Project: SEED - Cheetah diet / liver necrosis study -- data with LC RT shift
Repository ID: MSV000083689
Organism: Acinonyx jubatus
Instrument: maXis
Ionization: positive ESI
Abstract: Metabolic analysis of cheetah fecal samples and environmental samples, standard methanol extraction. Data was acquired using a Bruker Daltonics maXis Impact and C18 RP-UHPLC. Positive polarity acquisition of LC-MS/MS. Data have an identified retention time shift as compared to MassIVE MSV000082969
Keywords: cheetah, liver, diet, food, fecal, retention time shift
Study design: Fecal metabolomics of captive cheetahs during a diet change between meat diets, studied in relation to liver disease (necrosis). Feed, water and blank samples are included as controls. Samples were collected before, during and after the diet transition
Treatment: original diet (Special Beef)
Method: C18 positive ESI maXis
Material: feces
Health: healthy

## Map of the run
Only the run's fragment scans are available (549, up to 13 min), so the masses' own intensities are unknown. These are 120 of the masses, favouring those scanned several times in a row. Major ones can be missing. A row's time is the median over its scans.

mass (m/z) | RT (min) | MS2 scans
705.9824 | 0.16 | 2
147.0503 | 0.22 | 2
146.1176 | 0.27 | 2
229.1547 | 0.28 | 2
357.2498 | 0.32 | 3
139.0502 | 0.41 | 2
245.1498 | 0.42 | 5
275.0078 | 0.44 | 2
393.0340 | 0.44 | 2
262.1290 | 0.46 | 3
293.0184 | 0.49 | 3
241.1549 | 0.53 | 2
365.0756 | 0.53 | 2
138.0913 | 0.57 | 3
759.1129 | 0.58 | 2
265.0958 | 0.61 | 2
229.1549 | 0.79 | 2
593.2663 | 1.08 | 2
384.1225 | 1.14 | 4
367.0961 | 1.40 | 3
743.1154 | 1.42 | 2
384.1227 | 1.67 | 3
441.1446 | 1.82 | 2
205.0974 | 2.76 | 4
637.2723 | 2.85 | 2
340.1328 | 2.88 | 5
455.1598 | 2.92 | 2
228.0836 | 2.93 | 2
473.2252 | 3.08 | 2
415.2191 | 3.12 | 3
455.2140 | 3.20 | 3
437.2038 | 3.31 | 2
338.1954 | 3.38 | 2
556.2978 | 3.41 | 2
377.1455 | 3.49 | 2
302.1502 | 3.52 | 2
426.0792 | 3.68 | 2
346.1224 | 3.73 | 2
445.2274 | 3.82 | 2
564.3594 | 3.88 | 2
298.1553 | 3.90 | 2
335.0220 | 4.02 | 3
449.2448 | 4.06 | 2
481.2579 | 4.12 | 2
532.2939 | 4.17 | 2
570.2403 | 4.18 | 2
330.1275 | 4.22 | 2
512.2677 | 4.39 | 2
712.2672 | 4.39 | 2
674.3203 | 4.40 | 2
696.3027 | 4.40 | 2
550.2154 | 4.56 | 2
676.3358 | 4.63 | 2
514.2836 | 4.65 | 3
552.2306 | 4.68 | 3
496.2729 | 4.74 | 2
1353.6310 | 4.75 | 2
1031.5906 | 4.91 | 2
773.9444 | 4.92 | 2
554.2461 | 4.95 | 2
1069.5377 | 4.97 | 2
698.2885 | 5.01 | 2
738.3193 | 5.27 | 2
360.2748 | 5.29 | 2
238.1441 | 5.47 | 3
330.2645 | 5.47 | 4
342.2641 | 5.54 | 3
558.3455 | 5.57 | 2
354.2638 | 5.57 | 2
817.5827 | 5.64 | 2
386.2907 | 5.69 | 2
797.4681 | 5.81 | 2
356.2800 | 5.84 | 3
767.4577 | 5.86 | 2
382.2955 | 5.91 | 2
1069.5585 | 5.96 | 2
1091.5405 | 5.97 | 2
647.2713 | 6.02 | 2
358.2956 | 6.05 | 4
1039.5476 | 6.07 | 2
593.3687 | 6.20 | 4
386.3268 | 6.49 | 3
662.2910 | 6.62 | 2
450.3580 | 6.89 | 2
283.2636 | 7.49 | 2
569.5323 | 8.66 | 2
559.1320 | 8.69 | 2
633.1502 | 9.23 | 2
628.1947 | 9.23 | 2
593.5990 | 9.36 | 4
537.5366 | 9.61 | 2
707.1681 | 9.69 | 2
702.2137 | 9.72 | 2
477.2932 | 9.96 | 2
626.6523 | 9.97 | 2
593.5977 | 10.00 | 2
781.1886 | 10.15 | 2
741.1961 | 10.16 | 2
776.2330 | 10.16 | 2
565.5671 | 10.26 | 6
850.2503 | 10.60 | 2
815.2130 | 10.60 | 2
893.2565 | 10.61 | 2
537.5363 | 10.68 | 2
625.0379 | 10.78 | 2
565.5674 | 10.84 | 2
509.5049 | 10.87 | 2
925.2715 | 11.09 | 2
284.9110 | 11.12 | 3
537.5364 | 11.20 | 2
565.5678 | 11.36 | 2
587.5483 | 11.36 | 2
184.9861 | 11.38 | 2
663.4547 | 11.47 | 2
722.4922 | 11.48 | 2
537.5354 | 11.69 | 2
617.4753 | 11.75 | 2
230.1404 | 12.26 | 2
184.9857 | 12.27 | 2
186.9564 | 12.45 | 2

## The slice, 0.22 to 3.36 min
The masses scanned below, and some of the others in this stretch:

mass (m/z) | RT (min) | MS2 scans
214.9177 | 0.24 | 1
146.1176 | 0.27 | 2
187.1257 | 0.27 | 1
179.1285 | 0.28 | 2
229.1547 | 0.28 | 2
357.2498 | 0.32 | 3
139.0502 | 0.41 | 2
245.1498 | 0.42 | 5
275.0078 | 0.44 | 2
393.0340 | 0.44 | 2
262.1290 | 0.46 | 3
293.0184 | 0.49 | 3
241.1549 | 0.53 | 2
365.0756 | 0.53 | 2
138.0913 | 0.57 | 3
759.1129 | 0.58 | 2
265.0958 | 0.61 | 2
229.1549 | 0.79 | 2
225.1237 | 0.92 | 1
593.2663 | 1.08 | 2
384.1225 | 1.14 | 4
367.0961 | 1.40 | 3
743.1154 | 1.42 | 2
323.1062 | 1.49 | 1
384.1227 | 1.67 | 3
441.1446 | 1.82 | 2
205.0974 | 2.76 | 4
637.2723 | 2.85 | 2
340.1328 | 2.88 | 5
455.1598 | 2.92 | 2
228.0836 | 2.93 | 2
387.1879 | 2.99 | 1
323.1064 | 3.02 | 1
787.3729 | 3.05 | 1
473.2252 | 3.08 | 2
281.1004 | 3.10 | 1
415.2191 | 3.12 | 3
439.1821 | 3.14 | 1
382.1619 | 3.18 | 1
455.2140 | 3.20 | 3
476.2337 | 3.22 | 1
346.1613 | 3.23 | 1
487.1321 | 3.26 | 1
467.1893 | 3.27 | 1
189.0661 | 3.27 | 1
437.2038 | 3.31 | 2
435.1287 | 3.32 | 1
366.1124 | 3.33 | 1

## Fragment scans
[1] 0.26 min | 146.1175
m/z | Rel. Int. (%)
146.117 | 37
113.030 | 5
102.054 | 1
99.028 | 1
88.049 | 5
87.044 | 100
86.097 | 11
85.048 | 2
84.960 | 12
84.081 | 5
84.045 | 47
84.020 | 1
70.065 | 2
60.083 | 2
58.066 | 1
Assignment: Ion formula C7H16NO2+; adduct and structure open.
Fragment ions: 84.045 C4H6NO+; 84.081 C5H10N+ (C2H6O2 lost); 86.097 C5H12N+ (C2H4O2 lost); 87.044 C4H7O2+ (C3H9N lost); 146.117 C7H16NO2+ (precursor)

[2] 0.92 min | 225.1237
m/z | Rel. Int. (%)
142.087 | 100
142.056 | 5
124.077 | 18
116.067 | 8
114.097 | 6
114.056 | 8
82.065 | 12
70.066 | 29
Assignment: Best ion formula, uncertain: C11H17N2O3+. This ion alone may not settle the call.
Fragment ions: 70.066 C4H8N+; 82.065 C5H8N+; 114.056 C5H8NO2+; 124.077 C7H10NO+; 142.087 C7H12NO2+ (C4H5NO lost)

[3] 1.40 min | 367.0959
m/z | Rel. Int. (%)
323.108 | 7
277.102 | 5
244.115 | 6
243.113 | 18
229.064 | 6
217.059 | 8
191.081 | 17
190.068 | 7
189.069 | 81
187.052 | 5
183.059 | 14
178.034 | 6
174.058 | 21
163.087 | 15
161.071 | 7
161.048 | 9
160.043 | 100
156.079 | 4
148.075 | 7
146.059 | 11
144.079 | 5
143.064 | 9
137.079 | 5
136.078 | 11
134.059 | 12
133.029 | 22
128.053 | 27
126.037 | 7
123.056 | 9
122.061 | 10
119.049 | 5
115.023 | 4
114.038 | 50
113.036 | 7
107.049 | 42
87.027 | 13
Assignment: Ion C16H19N2O6S+, likely [M+H]+ of C16H18N2O6S; structure open.
Fragment ions: 87.027 C4H7S+; 107.049 C7H7O+; 114.038 C5H8NS+; 119.049 C8H7O+; 122.061 C7H8NO+; 123.056 C6H7N2O+; 126.037 C6H8NS+; 128.053 C6H10NS+; 133.029 C8H5O2+; 143.064 C6H11N2S+; 146.059 C9H8NO+; 148.075 C9H10NO+; 160.043 C6H10NO2S+; 161.071 C9H9N2O+; 163.087 C9H11N2O+; 174.058 C7H12NO2S+; 183.059 C8H11N2OS+; 189.069 C7H13N2O2S+; 190.068 C11H12NS+; 191.081 C10H11N2O2+; 229.064 C9H13N2O3S+; 243.113 C14H15N2O2+; 277.102 C14H17N2O2S+ (C2H2O4 lost)

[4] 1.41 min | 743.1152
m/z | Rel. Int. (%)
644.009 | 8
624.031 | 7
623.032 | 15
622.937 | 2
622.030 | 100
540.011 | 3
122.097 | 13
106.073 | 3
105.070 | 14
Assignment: Formula C26H21F3N8O15 ([M+H]+), rings plus double bonds: 19. No structure assigned.
Fragment ions: 105.070 C8H9+; 622.030 C23H11F3N5O13+; 624.031 C22H12F2N5O15+; 644.009 C20H9F3N7O15+ (C6H13N lost)

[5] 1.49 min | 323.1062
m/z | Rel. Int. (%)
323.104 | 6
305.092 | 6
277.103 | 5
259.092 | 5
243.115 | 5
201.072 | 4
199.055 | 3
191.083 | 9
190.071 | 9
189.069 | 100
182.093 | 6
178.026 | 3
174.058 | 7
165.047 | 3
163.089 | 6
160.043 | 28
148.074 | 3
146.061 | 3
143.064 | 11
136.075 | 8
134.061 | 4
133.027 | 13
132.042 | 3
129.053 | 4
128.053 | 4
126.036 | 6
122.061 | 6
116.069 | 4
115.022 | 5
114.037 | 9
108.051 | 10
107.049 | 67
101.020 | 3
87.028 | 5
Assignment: Ion C15H19N2O4S+, likely [M+H]+ of C15H18N2O4S; structure open.
Fragment ions: 107.049 C7H7O+; 114.037 C5H8NS+; 122.061 C7H8NO+; 126.036 C6H8NS+; 128.053 C6H10NS+; 134.061 C8H8NO+; 136.075 C8H10NO+; 143.064 C6H11N2S+; 160.043 C6H10NO2S+; 174.058 C7H12NO2S+; 189.069 C7H13N2O2S+; 323.104 C15H19N2O4S+ (precursor)

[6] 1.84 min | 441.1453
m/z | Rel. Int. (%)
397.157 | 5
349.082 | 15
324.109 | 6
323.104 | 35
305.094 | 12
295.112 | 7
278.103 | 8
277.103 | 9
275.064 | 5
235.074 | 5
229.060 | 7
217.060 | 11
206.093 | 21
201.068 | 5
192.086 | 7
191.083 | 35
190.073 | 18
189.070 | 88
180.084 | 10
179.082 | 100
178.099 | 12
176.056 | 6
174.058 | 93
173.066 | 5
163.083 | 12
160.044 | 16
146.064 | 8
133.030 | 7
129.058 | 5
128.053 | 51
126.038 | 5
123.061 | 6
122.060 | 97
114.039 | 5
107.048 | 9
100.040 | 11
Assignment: Ion C18H25N4O7S+, likely [M+H]+ of C18H24N4O7S; structure open.
Fragment ions: 100.040 C4H6NO2+; 122.060 C7H8NO+; 126.038 C6H8NS+; 128.053 C6H10NS+; 146.064 C6H12NOS+; 163.083 C4H11N4O3+; 173.066 C5H9N4O3+; 174.058 C7H12NO2S+; 176.056 C6H10NO5+; 178.099 C11H14O2+•; 179.082 C9H11N2O2+; 206.093 C10H12N3O2+; 275.064 C17H11N2S+; 277.103 C10H17N2O7+; 278.103 C14H16NO5+; 295.112 C14H19N2O3S+; 349.082 C11H17N4O7S+ (C7H8 lost)

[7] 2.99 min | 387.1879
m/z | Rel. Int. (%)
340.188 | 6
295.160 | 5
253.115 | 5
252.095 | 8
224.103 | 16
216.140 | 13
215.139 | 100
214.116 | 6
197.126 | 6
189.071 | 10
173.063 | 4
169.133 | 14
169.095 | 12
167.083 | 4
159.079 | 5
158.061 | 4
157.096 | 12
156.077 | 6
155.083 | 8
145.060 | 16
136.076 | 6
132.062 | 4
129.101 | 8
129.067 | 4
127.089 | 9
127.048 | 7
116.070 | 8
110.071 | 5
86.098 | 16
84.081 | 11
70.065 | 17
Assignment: Fragments with one fitting formula: 169.133 C9H17N2O+, 156.077 C6H10N3O2+, 136.076 C8H10NO+, 84.081 C5H10N+, 70.065 C4H8N+. Possible markers: 70.065 (proline immonium). No formula scored well. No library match.

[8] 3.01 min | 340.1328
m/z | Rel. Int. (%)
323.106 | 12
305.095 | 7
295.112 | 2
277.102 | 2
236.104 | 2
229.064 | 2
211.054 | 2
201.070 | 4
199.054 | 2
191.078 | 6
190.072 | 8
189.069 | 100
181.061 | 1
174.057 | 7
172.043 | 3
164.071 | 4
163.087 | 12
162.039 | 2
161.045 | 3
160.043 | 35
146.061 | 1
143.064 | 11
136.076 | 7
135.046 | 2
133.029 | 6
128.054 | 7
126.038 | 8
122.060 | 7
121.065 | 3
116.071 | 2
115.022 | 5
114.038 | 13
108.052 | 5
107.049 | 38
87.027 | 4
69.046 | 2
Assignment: [M+H]+ of C15H21N3O4S; best candidate, uncertain: CC1(C)SC(CNC(=O)C(N)c2ccc(O)cc2)NC1C(=O)O.
Fragment ions: 107.049 C7H7O+; 114.038 C5H8NS+; 115.022 C5H7OS+; 122.060 C7H8NO+; 126.038 C6H8NS+; 128.054 C6H10NS+; 133.029 C8H5O2+; 136.076 C8H10NO+; 143.064 C6H11N2S+; 160.043 C6H10NO2S+; 163.087 C9H11N2O+; 189.069 C7H13N2O2S+; 305.095 C15H17N2O3S+ (H2O + NH3 lost); 323.106 C15H19N2O4S+ (NH3 lost)
Chance of each structure for C15H21N3O4S [M+H]+: CC1(C)SC(CNC(=O)C(N)c2ccc(O)cc2)NC1C(=O)O (63%); other (37%)

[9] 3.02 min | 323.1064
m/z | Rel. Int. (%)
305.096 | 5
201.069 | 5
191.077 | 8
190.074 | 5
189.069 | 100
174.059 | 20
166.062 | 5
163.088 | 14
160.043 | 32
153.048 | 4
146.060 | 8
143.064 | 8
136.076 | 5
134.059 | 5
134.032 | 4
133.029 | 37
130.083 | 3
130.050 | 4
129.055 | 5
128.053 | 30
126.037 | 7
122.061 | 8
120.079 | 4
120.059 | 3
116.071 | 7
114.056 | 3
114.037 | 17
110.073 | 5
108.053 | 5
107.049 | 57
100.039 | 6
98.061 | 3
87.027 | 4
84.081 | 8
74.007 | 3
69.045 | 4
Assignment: Ion C15H19N2O4S+, likely [M+H]+ of C15H18N2O4S; structure open.
Fragment ions: 69.045 C3H5N2+; 84.081 C5H10N+; 100.039 C4H6NO2+; 107.049 C7H7O+; 114.037 C5H8NS+; 116.071 C5H10NO2+; 122.061 C7H8NO+; 126.037 C6H8NS+; 128.053 C6H10NS+; 133.029 C8H5O2+; 134.059 C8H8NO+; 136.076 C8H10NO+; 143.064 C6H11N2S+; 146.060 C9H8NO+; 160.043 C6H10NO2S+; 174.059 C7H12NO2S+; 189.069 C7H13N2O2S+; 201.069 C8H13N2O2S+; 305.096 C15H17N2O3S+ (H2O lost)

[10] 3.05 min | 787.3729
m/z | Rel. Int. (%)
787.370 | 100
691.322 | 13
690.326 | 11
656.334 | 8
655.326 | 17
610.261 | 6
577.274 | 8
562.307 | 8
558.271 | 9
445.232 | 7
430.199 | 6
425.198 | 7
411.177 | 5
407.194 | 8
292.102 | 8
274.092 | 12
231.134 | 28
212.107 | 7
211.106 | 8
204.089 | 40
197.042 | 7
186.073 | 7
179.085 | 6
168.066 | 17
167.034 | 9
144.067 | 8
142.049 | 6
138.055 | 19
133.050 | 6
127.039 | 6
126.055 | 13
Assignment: Fragments with one fitting formula: 138.055 C7H8NO2+, 133.050 C5H9O4+, 127.039 C6H7O3+, 126.055 C6H8NO2+. No formula scored well. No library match.

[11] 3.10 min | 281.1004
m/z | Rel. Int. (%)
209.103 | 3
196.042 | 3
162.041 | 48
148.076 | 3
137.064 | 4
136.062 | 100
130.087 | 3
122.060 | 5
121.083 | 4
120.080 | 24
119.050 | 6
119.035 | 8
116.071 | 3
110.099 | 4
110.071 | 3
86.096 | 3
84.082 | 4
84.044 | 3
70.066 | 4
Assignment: Ion C10H13N6O4+, likely [M+H]+ of C10H12N6O4; structure open.
Fragment ions: 70.066 C4H8N+; 122.060 C7H8NO+; 136.062 C5H6N5+; 162.041 C6H4N5O+
Chance of each structure for C10H12N6O4 [M+H]+: 3-hydroxy-2-(7H-purin-6-ylcarbamoylamino)butanoic acid, CC(O)C(NC(=O)Nc1ncnc2nc[nH]c12)C(=O)O (37%); other (63%)

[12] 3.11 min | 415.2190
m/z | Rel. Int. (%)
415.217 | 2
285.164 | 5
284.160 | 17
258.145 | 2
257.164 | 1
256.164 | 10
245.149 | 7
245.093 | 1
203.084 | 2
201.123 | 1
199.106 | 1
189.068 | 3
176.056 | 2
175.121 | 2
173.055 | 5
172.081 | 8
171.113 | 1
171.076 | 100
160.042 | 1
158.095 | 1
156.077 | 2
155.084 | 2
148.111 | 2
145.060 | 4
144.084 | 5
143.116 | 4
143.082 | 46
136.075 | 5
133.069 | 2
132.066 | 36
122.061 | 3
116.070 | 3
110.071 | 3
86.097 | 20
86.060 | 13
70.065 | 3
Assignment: Ion C18H31N4O7+, likely [M+H]+ of C18H30N4O7; structure open.
Fragment ions: 86.060 C4H8NO+; 86.097 C5H12N+; 132.066 C5H10NO3+; 136.075 C8H10NO+; 143.082 C6H11N2O2+; 171.076 C7H11N2O3+; 245.149 C11H21N2O4+; 284.160 C13H22N3O4+; 415.217 C18H31N4O7+ (precursor)
Chance of each structure for C18H30N4O7 [M+H]+: CC(C)CC(NC(=O)CNC(=O)C1CC(O)CN1)C(=O)N1CC(O)CC1C(=O)O (in silico) (7%); CC(=O)NC(C)C(=O)NCC(=O)NC(CC(C)C)C(=O)N1CC(O)CC1C(=O)O (in silico) (3%); other (90%)

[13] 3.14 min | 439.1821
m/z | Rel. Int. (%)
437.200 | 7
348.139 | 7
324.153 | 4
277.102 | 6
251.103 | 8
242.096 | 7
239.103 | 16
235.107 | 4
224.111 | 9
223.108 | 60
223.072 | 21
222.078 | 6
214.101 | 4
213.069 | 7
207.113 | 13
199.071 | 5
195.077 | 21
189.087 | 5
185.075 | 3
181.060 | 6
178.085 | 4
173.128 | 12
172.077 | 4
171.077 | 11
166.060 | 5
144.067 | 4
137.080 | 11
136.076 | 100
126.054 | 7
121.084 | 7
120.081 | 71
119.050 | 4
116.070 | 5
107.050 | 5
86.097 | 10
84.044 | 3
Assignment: Best ion formula, uncertain: C19H27N4O8+.
Fragment ions: 86.097 C5H12N+; 107.050 C7H7O+; 116.070 C5H10NO2+; 120.081 C8H10N+; 126.054 C6H8NO2+; 136.076 C8H10NO+; 171.077 C7H11N2O3+; 172.077 C11H10NO+; 173.128 C8H17N2O2+; 181.060 C8H9N2O3+; 189.087 C7H13N2O4+; 195.077 C9H11N2O3+; 199.071 C8H11N2O4+; 207.113 C11H15N2O2+; 223.072 C10H11N2O4+; 223.108 C11H15N2O3+; 239.103 C11H15N2O4+; 242.096 C18H12N+; 251.103 C12H15N2O4+
Chance of each structure for C19H26N4O8 [M+H]+: NC(CCC(=O)O)C(=O)NC(CO)C(=O)NC(Cc1ccccc1)C(=O)NCC(=O)O (in silico) (17%); other (83%)

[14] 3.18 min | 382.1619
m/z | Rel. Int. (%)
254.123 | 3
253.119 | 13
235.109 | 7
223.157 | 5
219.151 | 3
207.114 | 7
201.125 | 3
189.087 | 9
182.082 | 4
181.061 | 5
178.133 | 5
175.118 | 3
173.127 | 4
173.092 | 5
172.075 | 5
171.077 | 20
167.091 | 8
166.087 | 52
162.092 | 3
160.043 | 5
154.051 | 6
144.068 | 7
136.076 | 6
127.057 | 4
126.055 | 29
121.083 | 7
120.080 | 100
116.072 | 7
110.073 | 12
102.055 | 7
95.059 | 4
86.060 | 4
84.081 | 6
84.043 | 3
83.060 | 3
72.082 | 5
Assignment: Ion C17H24N3O7+, likely [M+H]+ of C17H23N3O7; structure open.
Fragment ions: 84.081 C5H10N+; 95.059 C5H7N2+; 102.055 C4H8NO2+; 120.080 C8H10N+; 126.055 C6H8NO2+; 136.076 C8H10NO+; 166.087 C9H12NO2+; 171.077 C7H11N2O3+; 172.075 C11H10NO+; 173.092 C7H13N2O3+; 178.133 C10H16N3+; 181.061 C8H9N2O3+; 182.082 C9H12NO3+; 189.087 C7H13N2O4+; 207.114 C11H15N2O2+; 235.109 C12H15N2O3+; 253.119 C12H17N2O4+
Chance of each structure for C17H23N3O7 [M+H]+: Glu-Ser-Phe, NC(CCC(=O)O)C(=O)NC(CO)C(=O)NC(Cc1ccccc1)C(=O)O (47%); other (53%)

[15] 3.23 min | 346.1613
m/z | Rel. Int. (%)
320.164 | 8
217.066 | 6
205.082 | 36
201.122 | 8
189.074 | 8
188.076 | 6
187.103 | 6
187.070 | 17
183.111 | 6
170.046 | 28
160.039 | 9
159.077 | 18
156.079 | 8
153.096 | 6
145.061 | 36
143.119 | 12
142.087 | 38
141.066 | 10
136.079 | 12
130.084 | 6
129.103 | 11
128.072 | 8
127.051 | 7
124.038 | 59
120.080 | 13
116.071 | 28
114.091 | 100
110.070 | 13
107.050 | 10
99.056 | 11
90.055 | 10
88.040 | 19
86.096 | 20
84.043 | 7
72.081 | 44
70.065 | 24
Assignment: Ion C14H24N3O7+, likely [M+H]+ of C14H23N3O7; structure open. Class: Polypeptides.
Fragment ions: 70.065 C4H8N+; 72.081 C4H10N+; 86.096 C5H12N+; 88.040 C3H6NO2+; 90.055 C3H8NO2+; 99.056 C4H7N2O+; 107.050 C7H7O+; 110.070 C5H8N3+; 114.091 C6H12NO+; 116.071 C5H10NO2+; 120.080 C8H10N+; 127.051 C5H7N2O2+; 128.072 C6H10NO2+; 129.103 C6H13N2O+; 141.066 C6H9N2O2+; 142.087 C7H12NO2+; 143.119 C7H15N2O+; 145.061 C5H9N2O3+; 159.077 C6H11N2O3+; 160.039 C9H6NO2+; 170.046 C7H8NO4+; 205.082 C7H13N2O5+
Chance of each structure for C14H23N3O7 [M+H]+: CC(=O)NC(C(=O)NC(CC(=O)O)C(=O)NC(C)C(=O)O)C(C)C (in silico) (22%); CC(=O)NC(C(=O)NC(C)C(=O)NC(CC(=O)O)C(=O)O)C(C)C (3%); other (75%)

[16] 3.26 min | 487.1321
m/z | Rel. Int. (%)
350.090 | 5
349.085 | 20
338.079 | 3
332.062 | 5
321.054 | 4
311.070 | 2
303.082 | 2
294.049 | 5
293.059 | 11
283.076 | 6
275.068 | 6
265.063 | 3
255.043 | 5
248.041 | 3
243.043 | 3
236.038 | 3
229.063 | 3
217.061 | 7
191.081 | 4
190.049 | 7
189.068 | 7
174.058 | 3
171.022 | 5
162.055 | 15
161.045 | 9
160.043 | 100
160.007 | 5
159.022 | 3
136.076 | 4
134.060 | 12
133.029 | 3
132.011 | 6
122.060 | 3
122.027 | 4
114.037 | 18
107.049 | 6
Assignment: Best ion formula, uncertain: C19H27N4O7S2+.
Fragment ions: 107.049 C7H7O+; 114.037 C5H8NS+; 132.011 C4H6NO2S+; 134.060 C8H8NO+; 136.076 C8H10NO+; 160.007 C5H6NO3S+; 160.043 C6H10NO2S+; 162.055 C9H8NO2+; 190.049 C10H8NO3+; 217.061 C11H9N2O3+; 275.068 C14H15N2S2+; 332.062 C13H18NO5S2+

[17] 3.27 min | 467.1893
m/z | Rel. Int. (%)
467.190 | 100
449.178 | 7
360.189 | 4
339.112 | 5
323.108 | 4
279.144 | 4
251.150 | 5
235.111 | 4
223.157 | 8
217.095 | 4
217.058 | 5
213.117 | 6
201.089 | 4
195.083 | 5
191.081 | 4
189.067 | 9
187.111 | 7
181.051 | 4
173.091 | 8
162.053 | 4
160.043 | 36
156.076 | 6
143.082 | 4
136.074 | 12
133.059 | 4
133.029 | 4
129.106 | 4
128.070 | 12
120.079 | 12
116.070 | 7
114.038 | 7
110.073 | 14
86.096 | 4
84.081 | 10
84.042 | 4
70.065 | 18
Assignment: Losses from the precursor: H2O to 449.178. Fragments with one fitting formula: 143.082 C6H11N2O2+, 86.096 C5H12N+, 84.081 C5H10N+, 70.065 C4H8N+. Possible markers: 84.081 (lysine or pipecolate immonium), 70.065 (proline immonium). No formula scored well. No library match.

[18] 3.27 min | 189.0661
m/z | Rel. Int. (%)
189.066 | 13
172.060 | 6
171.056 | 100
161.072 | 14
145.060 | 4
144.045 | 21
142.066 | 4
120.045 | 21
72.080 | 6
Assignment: Ion C10H9N2O2+, likely [M+H]+ of C10H8N2O2; structure open.
Fragment ions: 120.045 C7H6NO+ (C3H3NO lost); 144.045 C9H6NO+ (CH3NO lost); 161.072 C9H9N2O+ (CO lost); 171.056 C10H7N2O+ (H2O lost); 189.066 C10H9N2O2+ (precursor)

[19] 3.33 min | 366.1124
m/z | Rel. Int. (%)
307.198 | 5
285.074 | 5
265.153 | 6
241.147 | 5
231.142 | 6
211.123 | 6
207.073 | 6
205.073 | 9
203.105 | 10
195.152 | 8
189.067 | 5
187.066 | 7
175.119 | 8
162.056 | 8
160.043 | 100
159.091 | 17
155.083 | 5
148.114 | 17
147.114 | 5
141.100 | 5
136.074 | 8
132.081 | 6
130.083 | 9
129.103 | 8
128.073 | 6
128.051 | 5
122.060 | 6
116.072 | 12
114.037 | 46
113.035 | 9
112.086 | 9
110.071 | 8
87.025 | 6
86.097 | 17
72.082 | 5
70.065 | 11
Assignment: [M+H]+ of C16H19N3O5S; probably Amoxicillin, CC1(C)SC2C(NC(=O)C(N)c3ccc(O)cc3)C(=O)N2C1C(=O)O or a near isomer.
Fragment ions: 70.065 C4H8N+; 72.082 C4H10N+; 86.097 C5H12N+; 87.025 C4H7S+; 110.071 C5H8N3+; 112.086 C5H10N3+; 113.035 C4H5N2O2+; 114.037 C5H8NS+; 122.060 C7H8NO+; 129.103 C6H13N2O+; 132.081 C9H10N+; 147.114 C6H15N2O2+; 159.091 C10H11N2+; 160.043 C6H10NO2S+; 162.056 C9H8NO2+; 211.123 C14H15N2+
Chance of each structure for C16H19N3O5S [M+H]+: Amoxicillin, CC1(C)SC2C(NC(=O)C(N)c3ccc(O)cc3)C(=O)N2C1C(=O)O (48%); amoxicillin diketopiperazine, CC1(C)SC(C2NC(=O)C(c3ccc(O)cc3)NC2=O)NC1C(=O)O (19%); CC1(C(=O)O)CSC2C(NC(=O)C(N)c3ccc(O)cc3)C(=O)N2C1 (4%); CC1CSC2C(NC(=O)C(N)c3ccc(O)cc3)C(=O)N2C1C(=O)O (in silico) (3%); other (26%)

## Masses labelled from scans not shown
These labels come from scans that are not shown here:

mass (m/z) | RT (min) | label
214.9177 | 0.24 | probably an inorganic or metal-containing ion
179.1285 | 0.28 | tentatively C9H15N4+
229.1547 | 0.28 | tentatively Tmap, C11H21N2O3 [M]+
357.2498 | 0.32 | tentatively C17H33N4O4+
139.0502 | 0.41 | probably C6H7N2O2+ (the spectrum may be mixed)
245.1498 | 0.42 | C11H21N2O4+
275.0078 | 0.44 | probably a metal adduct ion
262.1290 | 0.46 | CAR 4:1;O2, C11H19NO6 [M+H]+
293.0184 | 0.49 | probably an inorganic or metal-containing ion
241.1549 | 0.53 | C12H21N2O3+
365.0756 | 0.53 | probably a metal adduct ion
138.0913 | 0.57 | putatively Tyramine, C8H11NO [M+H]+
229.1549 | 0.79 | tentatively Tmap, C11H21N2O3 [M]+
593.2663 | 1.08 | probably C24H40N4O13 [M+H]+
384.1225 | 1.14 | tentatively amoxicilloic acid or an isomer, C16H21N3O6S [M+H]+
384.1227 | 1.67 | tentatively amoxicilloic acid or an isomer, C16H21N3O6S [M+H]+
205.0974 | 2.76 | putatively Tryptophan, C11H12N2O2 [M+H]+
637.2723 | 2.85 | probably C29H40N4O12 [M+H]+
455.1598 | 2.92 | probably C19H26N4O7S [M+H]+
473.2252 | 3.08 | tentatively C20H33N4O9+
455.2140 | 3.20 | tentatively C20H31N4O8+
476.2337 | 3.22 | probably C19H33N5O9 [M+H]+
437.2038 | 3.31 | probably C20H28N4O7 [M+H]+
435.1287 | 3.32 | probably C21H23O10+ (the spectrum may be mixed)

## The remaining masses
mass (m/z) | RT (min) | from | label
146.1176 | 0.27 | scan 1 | C7H16NO2+
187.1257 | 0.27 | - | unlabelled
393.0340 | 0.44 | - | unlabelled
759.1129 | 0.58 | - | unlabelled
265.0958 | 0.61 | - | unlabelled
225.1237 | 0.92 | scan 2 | tentatively C11H17N2O3+
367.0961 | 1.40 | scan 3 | probably C16H18N2O6S [M+H]+
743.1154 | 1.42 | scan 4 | probably C26H21F3N8O15 [M+H]+
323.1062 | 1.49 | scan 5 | probably C15H18N2O4S [M+H]+
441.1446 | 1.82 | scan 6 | probably C18H24N4O7S [M+H]+
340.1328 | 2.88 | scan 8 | tentatively CC1(C)SC(CNC(=O)C(N)c2ccc(O)cc2)NC1C(=O)O, C15H21N3O4S [M+H]+
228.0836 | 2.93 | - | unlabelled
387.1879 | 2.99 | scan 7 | unlabelled
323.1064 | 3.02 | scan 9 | probably C15H18N2O4S [M+H]+
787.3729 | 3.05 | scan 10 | unlabelled
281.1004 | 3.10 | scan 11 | probably C10H12N6O4 [M+H]+
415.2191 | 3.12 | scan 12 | probably C18H30N4O7 [M+H]+
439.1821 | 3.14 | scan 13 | tentatively C19H27N4O8+
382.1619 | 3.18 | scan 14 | probably C17H23N3O7 [M+H]+
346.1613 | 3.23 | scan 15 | probably C14H23N3O7 [M+H]+
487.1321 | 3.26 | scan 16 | tentatively C19H27N4O7S2+
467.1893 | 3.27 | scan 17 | unlabelled
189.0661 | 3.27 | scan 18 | probably C10H8N2O2 [M+H]+
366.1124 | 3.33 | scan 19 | likely Amoxicillin or an isomer, C16H19N3O5S [M+H]+